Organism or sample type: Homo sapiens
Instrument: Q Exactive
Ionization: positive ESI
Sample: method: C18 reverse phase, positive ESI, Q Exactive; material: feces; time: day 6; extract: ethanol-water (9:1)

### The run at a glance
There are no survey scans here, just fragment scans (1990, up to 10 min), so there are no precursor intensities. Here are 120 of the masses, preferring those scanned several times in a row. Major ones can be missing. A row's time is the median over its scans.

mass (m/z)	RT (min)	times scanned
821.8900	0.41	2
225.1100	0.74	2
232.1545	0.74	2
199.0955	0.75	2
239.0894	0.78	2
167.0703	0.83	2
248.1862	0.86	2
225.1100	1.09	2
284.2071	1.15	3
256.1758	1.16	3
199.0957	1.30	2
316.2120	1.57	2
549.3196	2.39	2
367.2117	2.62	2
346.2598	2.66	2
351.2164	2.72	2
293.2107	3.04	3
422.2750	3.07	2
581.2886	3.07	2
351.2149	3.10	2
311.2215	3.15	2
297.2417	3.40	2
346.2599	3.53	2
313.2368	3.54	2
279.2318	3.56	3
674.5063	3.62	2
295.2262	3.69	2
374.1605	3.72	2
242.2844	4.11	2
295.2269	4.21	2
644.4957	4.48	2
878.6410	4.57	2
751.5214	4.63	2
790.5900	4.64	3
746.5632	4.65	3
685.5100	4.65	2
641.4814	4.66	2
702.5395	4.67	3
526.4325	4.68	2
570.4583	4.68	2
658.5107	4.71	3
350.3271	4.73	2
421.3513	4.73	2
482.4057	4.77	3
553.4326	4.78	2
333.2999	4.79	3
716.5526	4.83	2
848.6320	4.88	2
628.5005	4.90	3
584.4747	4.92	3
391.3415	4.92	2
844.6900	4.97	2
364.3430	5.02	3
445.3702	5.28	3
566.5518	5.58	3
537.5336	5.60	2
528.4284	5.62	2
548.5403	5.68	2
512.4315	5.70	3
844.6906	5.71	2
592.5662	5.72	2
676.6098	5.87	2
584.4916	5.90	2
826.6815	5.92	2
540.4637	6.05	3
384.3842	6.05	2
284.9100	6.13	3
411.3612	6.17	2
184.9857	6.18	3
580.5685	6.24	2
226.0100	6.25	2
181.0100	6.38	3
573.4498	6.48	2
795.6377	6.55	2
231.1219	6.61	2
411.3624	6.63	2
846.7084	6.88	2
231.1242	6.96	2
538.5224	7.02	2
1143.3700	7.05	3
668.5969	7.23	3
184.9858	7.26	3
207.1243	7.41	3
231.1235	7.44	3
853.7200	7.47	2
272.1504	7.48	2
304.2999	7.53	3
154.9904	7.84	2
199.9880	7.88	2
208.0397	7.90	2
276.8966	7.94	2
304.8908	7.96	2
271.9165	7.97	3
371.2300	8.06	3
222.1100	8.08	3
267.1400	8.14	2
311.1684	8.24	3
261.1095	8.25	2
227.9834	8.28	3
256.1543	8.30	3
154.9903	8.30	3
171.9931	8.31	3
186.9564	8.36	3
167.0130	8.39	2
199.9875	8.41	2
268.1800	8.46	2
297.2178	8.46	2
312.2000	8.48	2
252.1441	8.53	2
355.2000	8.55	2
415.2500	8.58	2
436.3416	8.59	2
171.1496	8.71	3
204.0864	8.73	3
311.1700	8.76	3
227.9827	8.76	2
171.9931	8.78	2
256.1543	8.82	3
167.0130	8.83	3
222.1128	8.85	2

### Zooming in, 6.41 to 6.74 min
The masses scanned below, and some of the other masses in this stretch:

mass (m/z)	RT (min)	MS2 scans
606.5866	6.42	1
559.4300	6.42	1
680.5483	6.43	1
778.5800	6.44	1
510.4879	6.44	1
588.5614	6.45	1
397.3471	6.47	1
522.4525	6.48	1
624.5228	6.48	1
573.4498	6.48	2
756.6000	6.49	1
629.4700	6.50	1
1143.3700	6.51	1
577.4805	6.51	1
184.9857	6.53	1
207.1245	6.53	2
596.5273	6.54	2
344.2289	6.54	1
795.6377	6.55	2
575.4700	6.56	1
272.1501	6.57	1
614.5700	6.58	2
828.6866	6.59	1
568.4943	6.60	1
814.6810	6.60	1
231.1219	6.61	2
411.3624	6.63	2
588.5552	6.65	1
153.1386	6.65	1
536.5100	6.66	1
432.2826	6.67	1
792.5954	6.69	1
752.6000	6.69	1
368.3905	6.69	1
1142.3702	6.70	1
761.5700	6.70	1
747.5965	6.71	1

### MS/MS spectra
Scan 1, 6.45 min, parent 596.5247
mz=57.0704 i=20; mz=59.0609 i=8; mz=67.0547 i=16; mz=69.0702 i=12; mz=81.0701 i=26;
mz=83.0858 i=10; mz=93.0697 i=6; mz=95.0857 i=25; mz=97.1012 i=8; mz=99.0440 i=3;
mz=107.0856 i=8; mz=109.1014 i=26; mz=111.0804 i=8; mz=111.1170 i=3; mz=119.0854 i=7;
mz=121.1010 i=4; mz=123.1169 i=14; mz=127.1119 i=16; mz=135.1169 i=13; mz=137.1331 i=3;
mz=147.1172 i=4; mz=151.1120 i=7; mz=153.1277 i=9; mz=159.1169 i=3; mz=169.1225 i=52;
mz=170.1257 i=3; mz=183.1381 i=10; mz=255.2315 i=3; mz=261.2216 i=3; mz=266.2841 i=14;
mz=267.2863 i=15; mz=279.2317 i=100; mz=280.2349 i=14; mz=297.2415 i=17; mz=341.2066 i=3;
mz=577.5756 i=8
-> Likely formula C36H66O5 ([M+NH4]+, ion C36H70NO5+).
Assigned peaks:
  57.0704 C4H9+
  67.0547 C5H7+
  69.0702 C5H9+
  81.0701 C6H9+
  83.0858 C6H11+
  93.0697 C7H9+
  95.0857 C7H11+
  97.1012 C7H13+
  107.0856 C8H11+
  109.1014 C8H13+
  111.0804 C7H11O+
  119.0854 C9H11+
  123.1169 C9H15+
  127.1119 C8H15O+
  135.1169 C10H15+
  151.1120 C10H15O+
  153.1277 C10H17O+
  169.1225 C10H17O2+
  183.1381 C11H19O2+
  266.2841 C18H36N+
  279.2317 C18H31O2+
  297.2415 C18H33O3+

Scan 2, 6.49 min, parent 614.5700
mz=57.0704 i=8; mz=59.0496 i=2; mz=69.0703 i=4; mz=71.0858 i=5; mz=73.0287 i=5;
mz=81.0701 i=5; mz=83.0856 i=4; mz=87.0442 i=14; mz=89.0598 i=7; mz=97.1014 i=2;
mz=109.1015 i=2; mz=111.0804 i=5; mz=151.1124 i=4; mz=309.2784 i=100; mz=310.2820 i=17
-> Ranked ion formulas (unconfirmed): C37H76NO5+ 0.57. The first would be C37H72O5 as [M+NH4]+. Under C37H76NO5+: assigned ions: 309.2784 C20H37O2+, 111.0804 C7H11O+, 87.0442 C4H7O2+, 83.0856 C6H11+, 81.0701 C6H9+, 73.0287 C3H5O2+, 71.0858 C5H11+, 69.0703 C5H9+, 57.0704 C4H9+.

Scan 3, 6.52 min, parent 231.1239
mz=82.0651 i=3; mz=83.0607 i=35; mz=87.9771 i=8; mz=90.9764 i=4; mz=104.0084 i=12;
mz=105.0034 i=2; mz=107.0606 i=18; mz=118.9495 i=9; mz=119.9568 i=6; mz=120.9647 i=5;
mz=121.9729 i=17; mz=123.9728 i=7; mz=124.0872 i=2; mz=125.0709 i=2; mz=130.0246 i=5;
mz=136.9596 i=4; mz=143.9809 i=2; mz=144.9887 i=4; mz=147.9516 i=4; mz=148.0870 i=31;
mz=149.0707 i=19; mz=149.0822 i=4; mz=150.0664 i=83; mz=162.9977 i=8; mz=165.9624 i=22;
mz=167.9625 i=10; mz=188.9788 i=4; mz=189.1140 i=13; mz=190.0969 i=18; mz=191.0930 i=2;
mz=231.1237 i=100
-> Likely formula C12H14N4O ([M+H]+, ion C12H15N4O+). A better scan would help confirm this.
Assigned peaks:
  82.0651 C5H8N+
  83.0607 C4H7N2+
  107.0606 C6H7N2+
  148.0870 C8H10N3+ loss of C4H5NO
  149.0707 C8H9N2O+ loss of C4H6N2
  149.0822 C7H9N4+ loss of C5H6O
  150.0664 C7H8N3O+ loss of C5H7N
  189.1140 C10H13N4+ loss of C2H2O
  190.0969 C10H12N3O+ loss of C2H3N
  231.1237 precursor

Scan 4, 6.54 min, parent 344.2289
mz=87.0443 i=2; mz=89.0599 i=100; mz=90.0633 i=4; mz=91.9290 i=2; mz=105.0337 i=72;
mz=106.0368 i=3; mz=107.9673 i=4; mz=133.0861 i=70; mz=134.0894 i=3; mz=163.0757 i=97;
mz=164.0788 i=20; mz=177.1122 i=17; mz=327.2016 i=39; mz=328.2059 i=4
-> [M+NH4]+ of C14H30O8, probably heptaethylene glycol, OCCOCCOCCOCCOCCOCCOCCO. Likely class: Organooxygen compounds.
Chance of each structure for C14H30O8 [M+NH4]+:
  heptaethylene glycol, OCCOCCOCCOCCOCCOCCOCCO: 0.89
  not listed: 0.11
Assigned peaks:
  89.0599 C4H9O2+ from *CCOCCO
  105.0337 C7H5O+
  133.0861 C6H13O3+ from *CCOCCOCCO
  163.0757 C10H11O2+
  177.1122 C8H17O4+ from *CCOCCOCCOCCO
  327.2016 C14H31O8+ loss of NH3

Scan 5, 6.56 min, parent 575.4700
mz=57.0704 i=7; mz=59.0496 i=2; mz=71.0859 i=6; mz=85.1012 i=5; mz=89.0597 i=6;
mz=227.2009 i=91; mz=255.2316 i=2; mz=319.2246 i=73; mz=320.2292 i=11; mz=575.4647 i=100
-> By mass alone: 89.0597 C4H9O2+, 85.1012 C6H13+, 71.0859 C5H11+, 57.0704 C4H9+.

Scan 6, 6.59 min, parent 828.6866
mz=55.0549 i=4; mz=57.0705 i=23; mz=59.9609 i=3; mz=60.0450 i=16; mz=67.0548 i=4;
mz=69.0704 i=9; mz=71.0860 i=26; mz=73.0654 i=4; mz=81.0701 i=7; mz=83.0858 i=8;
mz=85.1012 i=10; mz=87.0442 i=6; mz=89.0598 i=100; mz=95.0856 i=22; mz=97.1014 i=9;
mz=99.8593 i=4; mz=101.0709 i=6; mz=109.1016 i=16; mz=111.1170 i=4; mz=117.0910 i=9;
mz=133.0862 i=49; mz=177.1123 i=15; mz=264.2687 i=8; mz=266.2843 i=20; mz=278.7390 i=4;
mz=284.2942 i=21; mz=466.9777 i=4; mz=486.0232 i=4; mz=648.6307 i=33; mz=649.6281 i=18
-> A weak lead: HexCer 42:1;O3, C48H93NO9, [M+H]+. A better scan would help confirm this.
Assigned peaks:
  55.0549 C4H7+
  57.0705 C4H9+
  60.0450 C2H6NO+
  67.0548 C5H7+
  69.0704 C5H9+
  71.0860 C5H11+
  73.0654 C4H9O+
  81.0701 C6H9+
  83.0858 C6H11+
  85.1012 C6H13+
  87.0442 C4H7O2+
  95.0856 C7H11+
  97.1014 C7H13+
  109.1016 C8H13+
  111.1170 C8H15+
  117.0910 C6H13O2+
  264.2687 C18H34N+
  266.2843 C18H36N+
  284.2942 C18H38NO+
  648.6307 C42H82NO3+
  649.6281 C46H81O+

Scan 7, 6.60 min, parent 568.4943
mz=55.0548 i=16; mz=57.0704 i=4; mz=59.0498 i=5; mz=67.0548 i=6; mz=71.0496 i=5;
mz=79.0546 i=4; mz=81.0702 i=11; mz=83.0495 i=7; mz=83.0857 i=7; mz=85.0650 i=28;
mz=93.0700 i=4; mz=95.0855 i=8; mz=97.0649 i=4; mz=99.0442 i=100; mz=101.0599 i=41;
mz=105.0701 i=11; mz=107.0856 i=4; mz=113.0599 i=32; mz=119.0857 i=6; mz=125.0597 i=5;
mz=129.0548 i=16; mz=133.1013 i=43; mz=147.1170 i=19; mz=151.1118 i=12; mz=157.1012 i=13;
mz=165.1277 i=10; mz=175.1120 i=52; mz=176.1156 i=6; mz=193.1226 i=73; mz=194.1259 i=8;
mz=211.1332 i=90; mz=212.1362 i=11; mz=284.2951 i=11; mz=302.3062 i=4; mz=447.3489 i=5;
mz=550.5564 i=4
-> Ranked ion formulas (unconfirmed): C34H66NO5+ 0.74. The first would be C34H62O5 as [M+NH4]+. Under C34H66NO5+: assigned ions: 302.3062 C18H40NO2+, 284.2951 C18H38NO+, 211.1332 C12H19O3+, 193.1226 C12H17O2+, 175.1120 C12H15O+, 165.1277 C11H17O+, 157.1012 C12H13+, 151.1118 C10H15O+, 147.1170 C11H15+, 133.1013 C10H13+, 129.0548 C6H9O3+, 125.0597 C7H9O2+, 119.0857 C9H11+, 113.0599 C6H9O2+, 107.0856 C8H11+, 105.0701 C8H9+, 101.0599 C5H9O2+, 99.0442 C5H7O2+, 97.0649 C6H9O+, 95.0855 C7H11+, 93.0700 C7H9+, 85.0650 C5H9O+, 83.0857 C6H11+, 83.0495 C5H7O+, 81.0702 C6H9+, 79.0546 C6H7+, 71.0496 C4H7O+, 67.0548 C5H7+, 59.0498 C3H7O+, 55.0548 C4H7+.

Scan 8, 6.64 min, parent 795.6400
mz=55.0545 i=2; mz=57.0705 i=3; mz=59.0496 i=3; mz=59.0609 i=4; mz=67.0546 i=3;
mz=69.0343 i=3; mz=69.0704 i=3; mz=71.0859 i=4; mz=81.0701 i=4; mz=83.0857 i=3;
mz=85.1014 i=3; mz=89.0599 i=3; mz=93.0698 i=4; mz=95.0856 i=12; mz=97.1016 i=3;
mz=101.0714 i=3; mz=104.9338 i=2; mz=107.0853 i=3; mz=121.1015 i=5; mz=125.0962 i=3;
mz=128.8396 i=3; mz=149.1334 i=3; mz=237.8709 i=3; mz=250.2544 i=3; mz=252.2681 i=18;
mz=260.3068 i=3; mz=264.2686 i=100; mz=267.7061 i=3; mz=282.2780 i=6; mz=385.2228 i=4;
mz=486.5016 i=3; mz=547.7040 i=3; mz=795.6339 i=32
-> By mass alone: 121.1015 C9H13+, 95.0856 C7H11+.

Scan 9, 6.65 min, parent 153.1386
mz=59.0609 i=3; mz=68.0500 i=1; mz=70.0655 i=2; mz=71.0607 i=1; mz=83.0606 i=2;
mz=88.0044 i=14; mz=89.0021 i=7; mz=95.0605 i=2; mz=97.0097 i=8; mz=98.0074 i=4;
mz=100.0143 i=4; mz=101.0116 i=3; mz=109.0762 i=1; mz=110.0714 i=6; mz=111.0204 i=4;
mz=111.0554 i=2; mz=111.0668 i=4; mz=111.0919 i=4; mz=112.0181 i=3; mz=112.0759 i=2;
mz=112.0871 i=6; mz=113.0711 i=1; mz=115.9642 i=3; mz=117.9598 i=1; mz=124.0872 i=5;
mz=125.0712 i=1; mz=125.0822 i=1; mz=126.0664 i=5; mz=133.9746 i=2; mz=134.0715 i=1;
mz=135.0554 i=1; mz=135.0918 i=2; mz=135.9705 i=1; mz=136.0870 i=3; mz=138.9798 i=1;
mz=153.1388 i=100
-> Tentative composition C9H17N2+. A better scan would help confirm this.

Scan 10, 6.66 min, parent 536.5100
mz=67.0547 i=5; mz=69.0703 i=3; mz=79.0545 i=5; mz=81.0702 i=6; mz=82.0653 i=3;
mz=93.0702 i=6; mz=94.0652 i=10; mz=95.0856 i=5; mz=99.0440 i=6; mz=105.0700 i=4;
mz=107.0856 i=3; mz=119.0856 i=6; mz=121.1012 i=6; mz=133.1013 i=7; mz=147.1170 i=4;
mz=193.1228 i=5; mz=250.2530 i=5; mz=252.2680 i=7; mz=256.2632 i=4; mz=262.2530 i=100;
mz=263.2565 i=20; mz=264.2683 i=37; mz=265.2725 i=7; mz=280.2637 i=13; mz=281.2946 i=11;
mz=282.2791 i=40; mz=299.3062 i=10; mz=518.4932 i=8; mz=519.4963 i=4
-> By mass alone: 133.1013 C10H13+, 121.1012 C9H13+, 119.0856 C9H11+, 94.0652 C6H8N+, 93.0702 C7H9+, 81.0702 C6H9+.

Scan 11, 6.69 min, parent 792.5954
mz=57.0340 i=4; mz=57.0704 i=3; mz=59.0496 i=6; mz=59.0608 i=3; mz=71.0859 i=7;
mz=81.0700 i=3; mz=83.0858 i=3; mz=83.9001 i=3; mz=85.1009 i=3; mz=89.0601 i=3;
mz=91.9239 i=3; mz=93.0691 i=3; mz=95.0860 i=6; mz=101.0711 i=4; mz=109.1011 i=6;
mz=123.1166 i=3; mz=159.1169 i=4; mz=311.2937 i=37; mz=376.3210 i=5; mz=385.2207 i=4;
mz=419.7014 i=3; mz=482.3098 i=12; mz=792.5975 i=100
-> Likely formula C44H83NO9 ([M+Na]+, ion C44H83NNaO9+). A better scan would help confirm this.
Assigned peaks:
  57.0340 C3H5O+
  57.0704 C4H9+
  59.0496 C3H7O+
  71.0859 C5H11+
  81.0700 C6H9+
  83.0858 C6H11+
  85.1009 C6H13+
  93.0691 C7H9+
  95.0860 C7H11+
  109.1011 C8H13+
  123.1166 C9H15+
  159.1169 C12H15+
  311.2937 C20H39O2+
  792.5975 precursor

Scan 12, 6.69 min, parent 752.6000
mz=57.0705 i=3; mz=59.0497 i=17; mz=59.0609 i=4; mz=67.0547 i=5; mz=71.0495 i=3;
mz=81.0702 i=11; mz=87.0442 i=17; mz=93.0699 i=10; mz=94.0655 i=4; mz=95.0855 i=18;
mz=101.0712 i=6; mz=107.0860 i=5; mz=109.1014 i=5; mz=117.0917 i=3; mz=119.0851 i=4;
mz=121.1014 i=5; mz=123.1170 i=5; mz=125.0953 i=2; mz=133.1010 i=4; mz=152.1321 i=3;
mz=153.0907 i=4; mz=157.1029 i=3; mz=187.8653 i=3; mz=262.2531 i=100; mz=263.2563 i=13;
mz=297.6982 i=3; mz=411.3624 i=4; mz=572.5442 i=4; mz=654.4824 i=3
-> Likely the lipid HexCer 38:3;O2 (C44H81NO8, [M+H]+).
Assigned peaks:
  59.0497 C3H7O+
  67.0547 C5H7+
  81.0702 C6H9+
  87.0442 C4H7O2+
  93.0699 C7H9+
  95.0855 C7H11+
  107.0860 C8H11+
  109.1014 C8H13+
  119.0851 C9H11+
  121.1014 C9H13+
  123.1170 C9H15+
  133.1010 C10H13+
  262.2531 C18H32N+
  572.5442 C38H70NO2+

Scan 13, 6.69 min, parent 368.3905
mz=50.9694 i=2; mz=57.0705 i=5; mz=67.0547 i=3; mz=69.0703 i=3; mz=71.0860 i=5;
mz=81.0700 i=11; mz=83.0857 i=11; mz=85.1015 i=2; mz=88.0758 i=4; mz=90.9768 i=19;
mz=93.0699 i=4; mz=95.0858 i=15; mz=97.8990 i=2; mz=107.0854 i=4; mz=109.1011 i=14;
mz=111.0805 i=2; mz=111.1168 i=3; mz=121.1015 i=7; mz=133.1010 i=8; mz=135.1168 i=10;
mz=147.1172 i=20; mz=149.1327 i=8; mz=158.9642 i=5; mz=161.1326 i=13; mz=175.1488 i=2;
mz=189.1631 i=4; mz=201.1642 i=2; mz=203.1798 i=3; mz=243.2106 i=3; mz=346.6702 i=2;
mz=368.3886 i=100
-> By mass alone: 161.1326 C12H17+, 149.1327 C11H17+, 147.1172 C11H15+, 135.1168 C10H15+, 133.1010 C10H13+, 121.1015 C9H13+, 111.1168 C8H15+, 109.1011 C8H13+, 107.0854 C8H11+, 95.0858 C7H11+, 93.0699 C7H9+, 88.0758 C4H10NO+, 85.1015 C6H13+, 83.0857 C6H11+, 81.0700 C6H9+, 71.0860 C5H11+, 69.0703 C5H9+, 67.0547 C5H7+, 57.0705 C4H9+.

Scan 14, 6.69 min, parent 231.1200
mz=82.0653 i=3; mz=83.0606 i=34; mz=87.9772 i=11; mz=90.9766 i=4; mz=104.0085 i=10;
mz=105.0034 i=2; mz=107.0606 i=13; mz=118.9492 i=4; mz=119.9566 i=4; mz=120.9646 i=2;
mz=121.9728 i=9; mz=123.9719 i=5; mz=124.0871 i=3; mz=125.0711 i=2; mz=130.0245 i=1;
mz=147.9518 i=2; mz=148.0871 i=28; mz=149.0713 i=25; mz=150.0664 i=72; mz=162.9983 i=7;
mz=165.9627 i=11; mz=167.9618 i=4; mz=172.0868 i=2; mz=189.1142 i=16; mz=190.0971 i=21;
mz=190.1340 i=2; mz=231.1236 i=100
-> By mass alone: 107.0606 C6H7N2+, 83.0606 C4H7N2+.

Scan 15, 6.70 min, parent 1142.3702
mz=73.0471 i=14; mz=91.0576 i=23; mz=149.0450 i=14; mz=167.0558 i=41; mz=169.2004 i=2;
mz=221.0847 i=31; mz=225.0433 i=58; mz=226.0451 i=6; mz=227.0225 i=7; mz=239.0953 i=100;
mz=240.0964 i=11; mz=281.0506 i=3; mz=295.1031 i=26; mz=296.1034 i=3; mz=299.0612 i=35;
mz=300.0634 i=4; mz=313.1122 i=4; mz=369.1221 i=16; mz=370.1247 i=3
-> Likely siloxane background ion.

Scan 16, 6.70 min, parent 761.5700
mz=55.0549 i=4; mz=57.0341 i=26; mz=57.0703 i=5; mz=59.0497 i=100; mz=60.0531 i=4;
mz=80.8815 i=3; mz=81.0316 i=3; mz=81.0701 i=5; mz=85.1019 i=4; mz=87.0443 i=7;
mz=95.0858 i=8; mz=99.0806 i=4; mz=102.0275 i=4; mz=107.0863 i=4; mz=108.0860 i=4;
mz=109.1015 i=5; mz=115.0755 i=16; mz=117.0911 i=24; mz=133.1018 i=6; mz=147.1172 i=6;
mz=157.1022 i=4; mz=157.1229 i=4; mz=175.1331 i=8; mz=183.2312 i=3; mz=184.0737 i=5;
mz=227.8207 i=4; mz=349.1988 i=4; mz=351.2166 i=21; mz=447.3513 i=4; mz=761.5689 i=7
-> By mass alone: 147.1172 C11H15+, 133.1018 C10H13+, 109.1015 C8H13+, 95.0858 C7H11+, 87.0443 C4H7O2+, 81.0701 C6H9+, 59.0497 C3H7O+, 57.0341 C3H5O+.

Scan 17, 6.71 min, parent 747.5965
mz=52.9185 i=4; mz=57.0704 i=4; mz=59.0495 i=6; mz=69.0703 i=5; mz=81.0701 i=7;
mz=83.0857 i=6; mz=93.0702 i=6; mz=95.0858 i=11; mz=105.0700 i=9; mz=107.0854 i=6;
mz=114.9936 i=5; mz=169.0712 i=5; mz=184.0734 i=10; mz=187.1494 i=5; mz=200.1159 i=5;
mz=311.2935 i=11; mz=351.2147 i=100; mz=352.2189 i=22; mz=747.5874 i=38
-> Ranked ion formulas (unconfirmed): C41H84N2O7P+ 0.12. By mass alone: 107.0854 C8H11+, 105.0700 C8H9+, 95.0858 C7H11+, 93.0702 C7H9+, 83.0857 C6H11+, 81.0701 C6H9+, 69.0703 C5H9+, 59.0495 C3H7O+.

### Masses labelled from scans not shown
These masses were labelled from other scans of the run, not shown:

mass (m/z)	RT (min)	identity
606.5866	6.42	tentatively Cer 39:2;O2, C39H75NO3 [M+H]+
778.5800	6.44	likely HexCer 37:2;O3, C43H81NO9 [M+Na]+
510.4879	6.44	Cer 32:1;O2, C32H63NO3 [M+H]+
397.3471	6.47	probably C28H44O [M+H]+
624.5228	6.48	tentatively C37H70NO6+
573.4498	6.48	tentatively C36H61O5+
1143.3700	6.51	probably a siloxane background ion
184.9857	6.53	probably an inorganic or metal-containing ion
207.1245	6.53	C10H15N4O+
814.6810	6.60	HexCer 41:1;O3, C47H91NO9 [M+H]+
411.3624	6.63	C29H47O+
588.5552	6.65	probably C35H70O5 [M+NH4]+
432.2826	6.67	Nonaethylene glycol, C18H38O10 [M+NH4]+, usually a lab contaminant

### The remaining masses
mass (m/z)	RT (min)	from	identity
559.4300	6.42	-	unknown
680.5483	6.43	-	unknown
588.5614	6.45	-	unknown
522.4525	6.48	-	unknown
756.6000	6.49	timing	probably [M+H]+ of the molecule that gives 778.5800 (likely HexCer 37:2;O3)
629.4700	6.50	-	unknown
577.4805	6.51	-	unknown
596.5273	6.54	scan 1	probably C36H66O5 [M+NH4]+
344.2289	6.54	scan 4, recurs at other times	likely heptaethylene glycol, C14H30O8 [M+NH4]+, usually a lab contaminant (perhaps background, or a peak's tail)
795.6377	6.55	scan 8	unknown
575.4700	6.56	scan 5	unknown
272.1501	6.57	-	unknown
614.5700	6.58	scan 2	unknown
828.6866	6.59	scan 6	tentatively HexCer 42:1;O3, C48H93NO9 [M+H]+
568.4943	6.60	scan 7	unknown
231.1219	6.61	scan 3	probably C12H14N4O [M+H]+
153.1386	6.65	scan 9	tentatively C9H17N2+
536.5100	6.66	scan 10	unknown
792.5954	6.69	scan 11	probably C44H83NO9 [M+Na]+
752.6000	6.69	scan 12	likely HexCer 38:3;O2, C44H81NO8 [M+H]+
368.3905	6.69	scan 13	unknown
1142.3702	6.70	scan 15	probably a siloxane background ion
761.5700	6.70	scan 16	unknown
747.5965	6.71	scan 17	unknown

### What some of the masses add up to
- At 6.44 min, 2 masses probably come from one molecule, likely HexCer 37:2;O3 (C43H81NO9): 778.5800 [M+Na]+ and 756.6000 [M+H]+.